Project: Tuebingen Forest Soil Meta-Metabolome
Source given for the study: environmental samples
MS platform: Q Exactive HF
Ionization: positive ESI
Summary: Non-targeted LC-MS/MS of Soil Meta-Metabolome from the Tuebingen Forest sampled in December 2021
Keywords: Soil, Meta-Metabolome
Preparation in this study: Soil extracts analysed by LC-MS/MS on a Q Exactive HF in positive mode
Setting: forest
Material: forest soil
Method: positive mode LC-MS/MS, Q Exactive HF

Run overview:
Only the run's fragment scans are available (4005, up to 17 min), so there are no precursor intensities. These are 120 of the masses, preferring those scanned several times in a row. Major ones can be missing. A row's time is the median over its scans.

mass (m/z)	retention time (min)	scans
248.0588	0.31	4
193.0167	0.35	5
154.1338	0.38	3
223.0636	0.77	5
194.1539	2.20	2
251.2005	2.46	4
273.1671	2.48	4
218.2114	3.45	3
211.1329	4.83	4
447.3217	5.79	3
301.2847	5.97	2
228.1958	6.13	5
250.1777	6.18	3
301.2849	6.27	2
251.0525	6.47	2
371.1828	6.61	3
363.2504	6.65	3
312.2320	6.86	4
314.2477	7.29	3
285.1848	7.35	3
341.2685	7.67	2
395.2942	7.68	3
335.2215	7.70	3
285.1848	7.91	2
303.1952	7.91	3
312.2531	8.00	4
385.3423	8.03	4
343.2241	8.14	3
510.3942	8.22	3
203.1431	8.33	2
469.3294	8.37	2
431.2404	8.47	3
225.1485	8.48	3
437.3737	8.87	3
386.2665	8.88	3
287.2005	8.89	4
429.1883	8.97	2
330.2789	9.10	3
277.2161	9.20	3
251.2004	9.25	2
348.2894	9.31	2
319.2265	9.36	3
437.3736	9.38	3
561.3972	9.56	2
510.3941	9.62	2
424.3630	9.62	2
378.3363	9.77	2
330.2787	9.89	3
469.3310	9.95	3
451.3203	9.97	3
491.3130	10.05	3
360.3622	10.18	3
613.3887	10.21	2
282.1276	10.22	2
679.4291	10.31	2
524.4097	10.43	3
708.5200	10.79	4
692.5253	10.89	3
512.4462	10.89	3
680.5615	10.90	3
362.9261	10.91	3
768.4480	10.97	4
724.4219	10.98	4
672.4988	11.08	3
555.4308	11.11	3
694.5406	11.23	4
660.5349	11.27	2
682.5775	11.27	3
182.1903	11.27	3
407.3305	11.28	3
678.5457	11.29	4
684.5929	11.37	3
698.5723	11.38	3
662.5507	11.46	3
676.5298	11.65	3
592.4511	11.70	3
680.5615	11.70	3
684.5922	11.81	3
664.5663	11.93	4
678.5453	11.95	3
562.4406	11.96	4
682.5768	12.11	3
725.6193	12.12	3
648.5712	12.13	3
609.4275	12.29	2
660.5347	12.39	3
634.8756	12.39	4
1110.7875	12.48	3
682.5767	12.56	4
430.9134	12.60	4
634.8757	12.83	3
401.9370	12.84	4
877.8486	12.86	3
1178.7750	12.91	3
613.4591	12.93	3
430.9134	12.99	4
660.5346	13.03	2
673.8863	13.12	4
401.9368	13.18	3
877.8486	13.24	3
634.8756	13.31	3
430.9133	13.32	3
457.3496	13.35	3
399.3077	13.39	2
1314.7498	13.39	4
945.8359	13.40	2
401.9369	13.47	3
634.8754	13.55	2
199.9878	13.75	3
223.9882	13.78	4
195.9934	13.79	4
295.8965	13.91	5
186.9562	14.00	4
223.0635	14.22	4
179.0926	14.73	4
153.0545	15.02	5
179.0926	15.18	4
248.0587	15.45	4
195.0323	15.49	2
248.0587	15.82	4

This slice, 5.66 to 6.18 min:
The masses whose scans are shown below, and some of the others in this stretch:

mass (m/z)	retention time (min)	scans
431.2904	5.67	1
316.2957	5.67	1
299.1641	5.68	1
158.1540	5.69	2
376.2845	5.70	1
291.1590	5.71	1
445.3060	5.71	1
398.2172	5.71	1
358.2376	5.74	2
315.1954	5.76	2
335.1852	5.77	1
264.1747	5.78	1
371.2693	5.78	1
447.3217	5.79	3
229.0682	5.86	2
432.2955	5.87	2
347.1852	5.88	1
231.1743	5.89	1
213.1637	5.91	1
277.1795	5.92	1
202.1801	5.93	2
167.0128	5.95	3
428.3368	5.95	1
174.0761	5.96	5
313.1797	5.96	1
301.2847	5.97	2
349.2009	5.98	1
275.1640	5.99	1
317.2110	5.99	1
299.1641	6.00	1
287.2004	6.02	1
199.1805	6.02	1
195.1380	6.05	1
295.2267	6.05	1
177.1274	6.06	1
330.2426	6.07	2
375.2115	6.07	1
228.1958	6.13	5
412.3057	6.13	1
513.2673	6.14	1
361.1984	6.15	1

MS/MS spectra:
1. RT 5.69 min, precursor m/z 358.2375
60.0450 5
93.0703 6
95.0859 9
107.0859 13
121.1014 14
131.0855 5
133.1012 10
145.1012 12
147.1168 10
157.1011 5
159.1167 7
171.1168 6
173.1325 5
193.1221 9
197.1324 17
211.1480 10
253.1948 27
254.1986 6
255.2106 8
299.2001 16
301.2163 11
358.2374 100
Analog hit: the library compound | C=CC1(C)C=C2C(O)CC3C(C)(C(=O)O)CCCC3(C)C2CC1 | [M+CH3CN+H]+ | delta -2.0157 | -H2. (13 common, 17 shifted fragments) That gives C20H28O3 ([M+CH3CN+H]+). The link is tentative.
Peak assignments:
  93.0703: C7H9+
  95.0859: C7H11+
  107.0859: C8H11+
  131.0855: C10H11+
  145.1012: C11H13+
  147.1168: C11H15+
  157.1011: C12H13+
  159.1167: C12H15+
  171.1168: C13H15+
  173.1325: C13H17+
  193.1221: C12H17O2+
  197.1324: C15H17+
  211.1480: C16H19+
  253.1948: C19H25+
  255.2106: C19H27+
  299.2001: C20H27O2+ loss of C2H5NO
  301.2163: C20H29O2+ loss of C2H3NO
  358.2374: C22H32NO3+ (precursor)

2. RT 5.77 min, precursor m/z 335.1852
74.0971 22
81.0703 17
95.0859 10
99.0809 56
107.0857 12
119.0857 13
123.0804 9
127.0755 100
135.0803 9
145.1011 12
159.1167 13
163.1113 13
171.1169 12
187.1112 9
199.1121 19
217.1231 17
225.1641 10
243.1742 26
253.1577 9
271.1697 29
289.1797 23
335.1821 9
The ion is C19H27O5+. (p = 0.97).
Peak assignments:
  81.0703: C6H9+
  95.0859: C7H11+
  99.0809: C6H11O+
  107.0857: C8H11+
  119.0857: C9H11+
  123.0804: C8H11O+
  127.0755: C7H11O2+
  135.0803: C9H11O+
  145.1011: C11H13+
  159.1167: C12H15+
  163.1113: C11H15O+
  171.1169: C13H15+
  187.1112: C13H15O+
  199.1121: C14H15O+
  217.1231: C14H17O2+
  225.1641: C17H21+
  243.1742: C17H23O+ loss of C2H4O4
  271.1697: C18H23O2+ loss of CH2O2 + H2O
  289.1797: C18H25O3+ loss of CH2O2
  335.1821: C19H27O5+ (precursor)

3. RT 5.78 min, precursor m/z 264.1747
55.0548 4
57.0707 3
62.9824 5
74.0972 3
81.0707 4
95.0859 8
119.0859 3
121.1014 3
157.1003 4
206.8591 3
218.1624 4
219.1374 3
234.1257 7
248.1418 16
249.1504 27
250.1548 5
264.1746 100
C19H22N+; most likely C19H21N as [M+H]+. No structure assigned.

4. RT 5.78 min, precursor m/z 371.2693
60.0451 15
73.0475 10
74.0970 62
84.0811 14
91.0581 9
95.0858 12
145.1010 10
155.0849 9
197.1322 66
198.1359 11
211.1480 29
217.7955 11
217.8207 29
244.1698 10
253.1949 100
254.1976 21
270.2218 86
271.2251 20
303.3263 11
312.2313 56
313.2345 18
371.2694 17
Tentative composition C23H35N2O2+. (p = 0.57).
Peak assignments:
  60.0451: C2H6NO+
  74.0970: C4H12N+
  84.0811: C5H10N+
  95.0858: C7H11+
  145.1010: C11H13+
  155.0849: C12H11+
  197.1322: C15H17+
  211.1480: C16H19+
  244.1698: C16H22NO+
  253.1949: C19H25+
  270.2218: C19H28N+
  371.2694: C23H35N2O2+ (precursor)

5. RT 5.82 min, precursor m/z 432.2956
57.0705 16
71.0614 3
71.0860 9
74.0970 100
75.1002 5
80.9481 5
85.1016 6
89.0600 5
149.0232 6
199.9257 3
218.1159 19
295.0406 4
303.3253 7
The ion is C22H42NO7+. (p = 0.99).
Peak assignments:
  57.0705: C4H9+
  71.0860: C5H11+
  85.1016: C6H13+
  89.0600: C4H9O2+
  149.0232: C8H5O3+

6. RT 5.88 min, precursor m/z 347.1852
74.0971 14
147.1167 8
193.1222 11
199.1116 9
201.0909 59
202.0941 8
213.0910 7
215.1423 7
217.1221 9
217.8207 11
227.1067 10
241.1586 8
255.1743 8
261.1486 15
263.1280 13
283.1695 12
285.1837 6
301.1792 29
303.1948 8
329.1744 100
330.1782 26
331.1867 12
The ion is C20H27O5+. (p = 1.00). Likely class: Prenol lipids.
Peak assignments:
  147.1167: C11H15+
  193.1222: C12H17O2+
  199.1116: C14H15O+
  201.0909: C13H13O2+
  213.0910: C14H13O2+
  215.1423: C15H19O+
  217.1221: C14H17O2+
  227.1067: C15H15O2+
  241.1586: C17H21O+
  255.1743: C18H23O+ loss of C2H4O4
  261.1486: C16H21O3+ loss of C4H6O2
  263.1280: C15H19O4+ loss of C5H8O
  283.1695: C19H23O2+ loss of CH2O2 + H2O
  301.1792: C19H25O3+ loss of CH2O2
  329.1744: C20H25O4+ loss of H2O

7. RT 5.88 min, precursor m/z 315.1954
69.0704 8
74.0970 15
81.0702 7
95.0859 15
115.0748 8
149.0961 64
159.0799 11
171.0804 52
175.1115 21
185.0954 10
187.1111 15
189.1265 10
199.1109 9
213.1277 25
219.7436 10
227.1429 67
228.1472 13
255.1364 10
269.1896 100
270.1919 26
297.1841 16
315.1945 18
C20H27O3+; most likely C20H26O3 as [M+H]+. No structure assigned. (p = 0.94). Likely class: Prenol lipids.
Peak assignments:
  69.0704: C5H9+
  81.0702: C6H9+
  95.0859: C7H11+
  115.0748: C6H11O2+
  149.0961: C10H13O+
  159.0799: C11H11O+
  171.0804: C12H11O+
  175.1115: C12H15O+
  185.0954: C13H13O+
  187.1111: C13H15O+
  213.1277: C15H17O+
  227.1429: C16H19O+ loss of C4H8O2
  269.1896: C19H25O+ loss of CH2O2
  315.1945: C20H27O3+ (precursor)

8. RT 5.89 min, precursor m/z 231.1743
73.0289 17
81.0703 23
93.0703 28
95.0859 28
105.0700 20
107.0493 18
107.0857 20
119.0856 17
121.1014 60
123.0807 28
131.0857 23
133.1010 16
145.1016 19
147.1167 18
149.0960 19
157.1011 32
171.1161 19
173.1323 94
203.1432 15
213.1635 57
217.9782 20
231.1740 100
The ion is C16H23O+. (p = 1.00).
Peak assignments:
  81.0703: C6H9+
  93.0703: C7H9+
  95.0859: C7H11+
  105.0700: C8H9+
  107.0493: C7H7O+
  107.0857: C8H11+
  119.0856: C9H11+
  123.0807: C8H11O+
  131.0857: C10H11+
  145.1016: C11H13+ loss of C5H10O
  147.1167: C11H15+ loss of C5H8O
  149.0960: C10H13O+ loss of C6H10
  157.1011: C12H13+ loss of C4H10O
  171.1161: C13H15+ loss of C3H8O
  173.1323: C13H17+ loss of C3H6O
  203.1432: C14H19O+ loss of C2H4
  213.1635: C16H21+ loss of H2O
  231.1740: C16H23O+ (precursor)

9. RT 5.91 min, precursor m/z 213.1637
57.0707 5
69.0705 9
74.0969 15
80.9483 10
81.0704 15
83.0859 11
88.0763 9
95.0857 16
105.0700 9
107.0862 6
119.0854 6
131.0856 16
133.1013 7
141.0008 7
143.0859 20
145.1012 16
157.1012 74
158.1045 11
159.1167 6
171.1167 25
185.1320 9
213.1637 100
The ion is C16H21+. (p = 1.00).
Peak assignments:
  57.0707: C4H9+
  69.0705: C5H9+
  81.0704: C6H9+
  83.0859: C6H11+
  95.0857: C7H11+
  105.0700: C8H9+
  107.0862: C8H11+
  119.0854: C9H11+ loss of C7H10
  131.0856: C10H11+ loss of C6H10
  143.0859: C11H11+ loss of C5H10
  145.1012: C11H13+ loss of C5H8
  157.1012: C12H13+ loss of C4H8
  159.1167: C12H15+ loss of C4H6
  171.1167: C13H15+ loss of C3H6
  185.1320: C14H17+ loss of C2H4
  213.1637: C16H21+ (precursor)

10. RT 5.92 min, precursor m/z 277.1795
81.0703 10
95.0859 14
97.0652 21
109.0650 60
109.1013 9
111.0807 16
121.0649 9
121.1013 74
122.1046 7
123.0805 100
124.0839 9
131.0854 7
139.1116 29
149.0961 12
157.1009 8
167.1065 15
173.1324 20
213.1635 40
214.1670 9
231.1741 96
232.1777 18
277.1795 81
C17H25O3+; most likely C17H24O3 as [M+H]+. No structure assigned. (p = 0.98).
Peak assignments:
  81.0703: C6H9+
  95.0859: C7H11+
  97.0652: C6H9O+
  109.0650: C7H9O+
  109.1013: C8H13+
  111.0807: C7H11O+
  121.0649: C8H9O+
  123.0805: C8H11O+
  131.0854: C10H11+
  139.1116: C9H15O+
  149.0961: C10H13O+
  157.1009: C12H13+
  167.1065: C10H15O2+
  173.1324: C13H17+
  213.1635: C16H21+ loss of CH2O2 + H2O
  231.1741: C16H23O+ loss of CH2O2
  277.1795: C17H25O3+ (precursor)
Candidates for C17H24O3 [M+H]+, with the chance of each:
  13-Keto-8(14)-Podocarpen-18-oic acid, CC1(C(=O)O)CCCC2(C)C3CCC(=O)C=C3CCC12 (0.55)
  CC1(C(=O)O)CCC2C(CCC3=CC(=O)CCC32C)C1 (0.04)
  CC(C)=C1CC(C)(C(=O)O)C23CCCC12CC(=O)CC3 (0.03)
  none of these (0.38)

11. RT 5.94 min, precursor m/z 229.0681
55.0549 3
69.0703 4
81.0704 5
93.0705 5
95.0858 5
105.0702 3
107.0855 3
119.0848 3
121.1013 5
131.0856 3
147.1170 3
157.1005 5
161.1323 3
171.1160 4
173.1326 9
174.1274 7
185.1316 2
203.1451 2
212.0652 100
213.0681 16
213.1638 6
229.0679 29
Tentative composition C14H13OS+. The call may need more than this one scan. (p = 0.70).
Peak assignments:
  81.0704: C6H9+
  93.0705: C7H9+
  157.1005: C12H13+ loss of C2OS
  212.0652: C14H12S+•
  229.0679: C14H13OS+ (precursor)
Candidates for C14H12OS [M+H]+, with the chance of each:
  2,8-dimethyldibenzothiophene 5-oxide, Cc1ccc2c(c1)-c1cc(C)ccc1S2=O (0.11)
  2-methyl-9H-thioxanthene 10-oxide, Cc1ccc2c(c1)Cc1ccccc1S2=O (0.03)
  none of these (0.86)

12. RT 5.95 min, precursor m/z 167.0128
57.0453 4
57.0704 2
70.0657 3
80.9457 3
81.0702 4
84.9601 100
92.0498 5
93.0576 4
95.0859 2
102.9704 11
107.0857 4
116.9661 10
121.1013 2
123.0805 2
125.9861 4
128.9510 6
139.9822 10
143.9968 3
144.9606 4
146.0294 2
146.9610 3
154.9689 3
Reads as inorganic or metal-containing ion. (p = 0.80)

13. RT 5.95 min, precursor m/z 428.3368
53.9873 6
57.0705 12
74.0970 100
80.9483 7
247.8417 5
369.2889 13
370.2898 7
Tentative composition C24H46NO5+. (p = 0.83).
Peak assignments:
  57.0705: C4H9+
  74.0970: C4H12N+

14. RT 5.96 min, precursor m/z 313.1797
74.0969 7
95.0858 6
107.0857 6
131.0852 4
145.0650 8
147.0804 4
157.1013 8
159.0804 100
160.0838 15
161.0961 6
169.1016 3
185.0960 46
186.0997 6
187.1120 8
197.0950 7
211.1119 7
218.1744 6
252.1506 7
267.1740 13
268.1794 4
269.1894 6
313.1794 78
The ion is C20H25O3+. (p = 1.00). Likely class: Prenol lipids.
Peak assignments:
  95.0858: C7H11+
  107.0857: C8H11+
  131.0852: C10H11+
  145.0650: C10H9O+
  147.0804: C10H11O+
  157.1013: C12H13+
  159.0804: C11H11O+
  161.0961: C11H13O+
  185.0960: C13H13O+
  187.1120: C13H15O+
  211.1119: C15H15O+
  267.1740: C19H23O+ loss of CH2O2
  269.1894: C19H25O+ loss of CO2
  313.1794: C20H25O3+ (precursor)

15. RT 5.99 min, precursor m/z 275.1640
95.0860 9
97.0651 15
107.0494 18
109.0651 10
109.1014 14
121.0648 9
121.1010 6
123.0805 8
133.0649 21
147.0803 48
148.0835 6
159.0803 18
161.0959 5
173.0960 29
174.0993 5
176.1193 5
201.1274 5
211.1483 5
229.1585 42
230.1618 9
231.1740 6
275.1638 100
Tentatively Podocarpic acid, CC1(C(=O)O)CCCC2(C)c3cc(O)ccc3CCC12 or a related isomer (C17H22O3, [M+H]+). (p = 0.51).
Peak assignments:
  95.0860: C7H11+
  97.0651: C6H9O+
  107.0494: C7H7O+
  109.0651: C7H9O+
  109.1014: C8H13+
  121.0648: C8H9O+
  123.0805: C8H11O+
  133.0649: C9H9O+
  147.0803: C10H11O+
  159.0803: C11H11O+
  161.0959: C11H13O+
  173.0960: C12H13O+
  176.1193: C12H16O+•
  201.1274: C14H17O+ loss of C3H6O2
  211.1483: C16H19+ loss of CH2O2 + H2O
  229.1585: C16H21O+ loss of CH2O2
  231.1740: C16H23O+ loss of CO2
  275.1638: C17H23O3+ (precursor)
Candidates for C17H22O3 [M+H]+, with the chance of each:
  Podocarpic acid, CC1(C(=O)O)CCCC2(C)c3cc(O)ccc3CCC12 (0.33)
  13-Hydroxy-8,11,13-podocarpatrien-18-oic acid, CC1(C(=O)O)CCCC2(C)c3ccc(O)cc3CCC12 (0.16)
  none of these (0.51)

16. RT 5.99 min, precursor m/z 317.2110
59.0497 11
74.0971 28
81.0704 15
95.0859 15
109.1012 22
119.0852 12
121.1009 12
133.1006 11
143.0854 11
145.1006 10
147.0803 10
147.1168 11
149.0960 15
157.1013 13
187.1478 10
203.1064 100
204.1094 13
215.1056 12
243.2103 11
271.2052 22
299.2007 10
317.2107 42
The ion is C20H29O3+. (p = 1.00).
Peak assignments:
  59.0497: C3H7O+
  81.0704: C6H9+
  95.0859: C7H11+
  109.1012: C8H13+
  119.0852: C9H11+
  143.0854: C11H11+
  145.1006: C11H13+
  147.0803: C10H11O+
  147.1168: C11H15+
  149.0960: C10H13O+
  157.1013: C12H13+
  187.1478: C14H19+
  203.1064: C13H15O2+
  243.2103: C18H27+ loss of C2H2O3
  271.2052: C19H27O+ loss of CH2O2
  299.2007: C20H27O2+ loss of H2O
  317.2107: C20H29O3+ (precursor)

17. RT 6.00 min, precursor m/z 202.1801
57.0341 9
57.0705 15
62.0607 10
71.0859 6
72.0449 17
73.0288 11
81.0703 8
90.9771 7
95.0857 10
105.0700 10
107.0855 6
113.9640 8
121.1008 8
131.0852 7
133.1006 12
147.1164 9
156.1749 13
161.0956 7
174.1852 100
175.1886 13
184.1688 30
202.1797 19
C11H24NO2+; most likely C11H23NO2 as [M+H]+. No structure assigned. (p = 0.94). Likely class: Carboxylic acids and derivatives.
Peak assignments:
  57.0341: C3H5O+
  57.0705: C4H9+
  62.0607: C2H8NO+
  71.0859: C5H11+
  72.0449: C3H6NO+
  73.0288: C3H5O2+
  81.0703: C6H9+
  95.0857: C7H11+
  105.0700: C8H9+
  107.0855: C8H11+
  156.1749: C10H22N+ loss of CH2O2
  174.1852: C10H24NO+ loss of CO
  202.1797: C11H24NO2+ (precursor)
Candidates for C11H23NO2 [M+H]+, with the chance of each:
  CCCCCCCCN(C=O)CCO (in silico) (0.19)
  none of these (0.81)

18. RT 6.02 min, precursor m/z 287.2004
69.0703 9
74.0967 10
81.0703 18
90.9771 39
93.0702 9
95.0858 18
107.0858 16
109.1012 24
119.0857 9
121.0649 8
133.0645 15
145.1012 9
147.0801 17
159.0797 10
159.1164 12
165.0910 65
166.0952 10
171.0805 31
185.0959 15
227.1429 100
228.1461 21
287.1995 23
The ion is C19H27O2+. (p = 1.00).
Peak assignments:
  69.0703: C5H9+
  81.0703: C6H9+
  93.0702: C7H9+
  95.0858: C7H11+
  107.0858: C8H11+
  109.1012: C8H13+
  119.0857: C9H11+
  121.0649: C8H9O+
  133.0645: C9H9O+
  145.1012: C11H13+
  147.0801: C10H11O+
  159.0797: C11H11O+
  159.1164: C12H15+
  165.0910: C10H13O2+
  171.0805: C12H11O+
  185.0959: C13H13O+
  227.1429: C16H19O+ loss of C3H8O
  287.1995: C19H27O2+ (precursor)

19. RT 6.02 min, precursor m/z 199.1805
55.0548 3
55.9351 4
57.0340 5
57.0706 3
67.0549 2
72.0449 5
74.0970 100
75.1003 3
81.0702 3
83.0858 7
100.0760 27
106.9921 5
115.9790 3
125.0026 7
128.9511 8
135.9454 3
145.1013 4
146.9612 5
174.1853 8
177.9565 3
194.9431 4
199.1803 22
C11H23N2O+; most likely C11H22N2O as [M+H]+. No structure assigned. (p = 0.96). Likely class: Organic carbonic acids and derivatives.
Peak assignments:
  57.0340: C3H5O+
  72.0449: C3H6NO+
  74.0970: C4H12N+
  83.0858: C6H11+
  100.0760: C5H10NO+ loss of C6H13N
  199.1803: C11H23N2O+ (precursor)
Candidates for C11H22N2O [M+H]+, with the chance of each:
  3-cyclohexyl-1,1-diethylurea, CCN(CC)C(=O)NC1CCCCC1 (0.45)
  none of these (0.55)

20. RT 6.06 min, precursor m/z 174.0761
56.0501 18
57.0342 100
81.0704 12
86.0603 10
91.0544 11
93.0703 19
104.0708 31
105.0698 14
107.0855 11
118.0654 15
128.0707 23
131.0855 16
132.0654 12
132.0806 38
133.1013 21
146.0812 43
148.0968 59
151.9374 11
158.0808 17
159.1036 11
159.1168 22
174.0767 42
The ion is C7H12NO4+.

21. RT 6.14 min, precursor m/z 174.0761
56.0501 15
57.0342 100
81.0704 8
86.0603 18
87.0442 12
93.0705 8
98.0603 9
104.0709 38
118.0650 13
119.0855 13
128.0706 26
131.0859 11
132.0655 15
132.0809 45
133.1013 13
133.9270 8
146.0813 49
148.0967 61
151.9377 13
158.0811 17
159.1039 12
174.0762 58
The ion is C7H12NO4+. (p = 0.98).
Peak assignments:
  56.0501: C3H6N+
  57.0342: C3H5O+
  81.0704: C6H9+ loss of CH3NO4
  86.0603: C4H8NO+ loss of C3H4O3
  87.0442: C4H7O2+ loss of C3H5NO2
  98.0603: C5H8NO+ loss of C2H4O3
  104.0709: C4H10NO2+ loss of C3H2O2
  128.0706: C6H10NO2+ loss of CH2O2
  132.0655: C5H10NO3+ loss of C2H2O
  146.0813: C6H12NO3+ loss of CO
  174.0762: C7H12NO4+ (precursor)

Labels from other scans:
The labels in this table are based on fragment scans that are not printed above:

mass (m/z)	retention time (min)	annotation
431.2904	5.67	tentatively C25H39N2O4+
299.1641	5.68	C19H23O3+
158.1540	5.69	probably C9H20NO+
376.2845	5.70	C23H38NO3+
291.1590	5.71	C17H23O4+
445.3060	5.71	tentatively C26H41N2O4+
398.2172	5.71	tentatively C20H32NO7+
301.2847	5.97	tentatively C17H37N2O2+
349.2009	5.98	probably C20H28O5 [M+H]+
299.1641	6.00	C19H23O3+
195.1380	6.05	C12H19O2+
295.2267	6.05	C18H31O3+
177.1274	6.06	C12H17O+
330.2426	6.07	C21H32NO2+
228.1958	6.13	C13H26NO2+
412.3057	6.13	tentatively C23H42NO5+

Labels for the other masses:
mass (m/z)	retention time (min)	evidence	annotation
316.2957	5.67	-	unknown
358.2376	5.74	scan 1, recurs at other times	probably C20H28O3 [M+CH3CN+H]+ (perhaps background, or a peak's tail)
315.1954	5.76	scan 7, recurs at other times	probably C20H26O3 [M+H]+ (perhaps background, or a peak's tail)
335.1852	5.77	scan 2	C19H27O5+
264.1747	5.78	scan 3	probably C19H21N [M+H]+
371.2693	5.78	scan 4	tentatively C23H35N2O2+
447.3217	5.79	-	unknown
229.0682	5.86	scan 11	tentatively C14H13OS+
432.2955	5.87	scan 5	C22H42NO7+
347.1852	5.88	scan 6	C20H27O5+
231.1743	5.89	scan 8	C16H23O+
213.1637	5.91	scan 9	C16H21+
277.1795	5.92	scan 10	probably C17H24O3 [M+H]+
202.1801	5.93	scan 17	probably C11H23NO2 [M+H]+
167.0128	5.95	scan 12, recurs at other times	probably an inorganic or metal-containing ion (perhaps background, or a peak's tail)
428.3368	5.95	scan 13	tentatively C24H46NO5+
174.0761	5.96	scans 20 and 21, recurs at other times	probably C7H12NO4+ (perhaps background, or a peak's tail)
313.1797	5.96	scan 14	C20H25O3+
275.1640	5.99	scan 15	tentatively Podocarpic acid or an isomer, C17H22O3 [M+H]+
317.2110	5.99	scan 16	C20H29O3+
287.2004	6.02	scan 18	C19H27O2+
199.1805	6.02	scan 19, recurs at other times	probably C11H22N2O [M+H]+ (perhaps background, or a peak's tail)
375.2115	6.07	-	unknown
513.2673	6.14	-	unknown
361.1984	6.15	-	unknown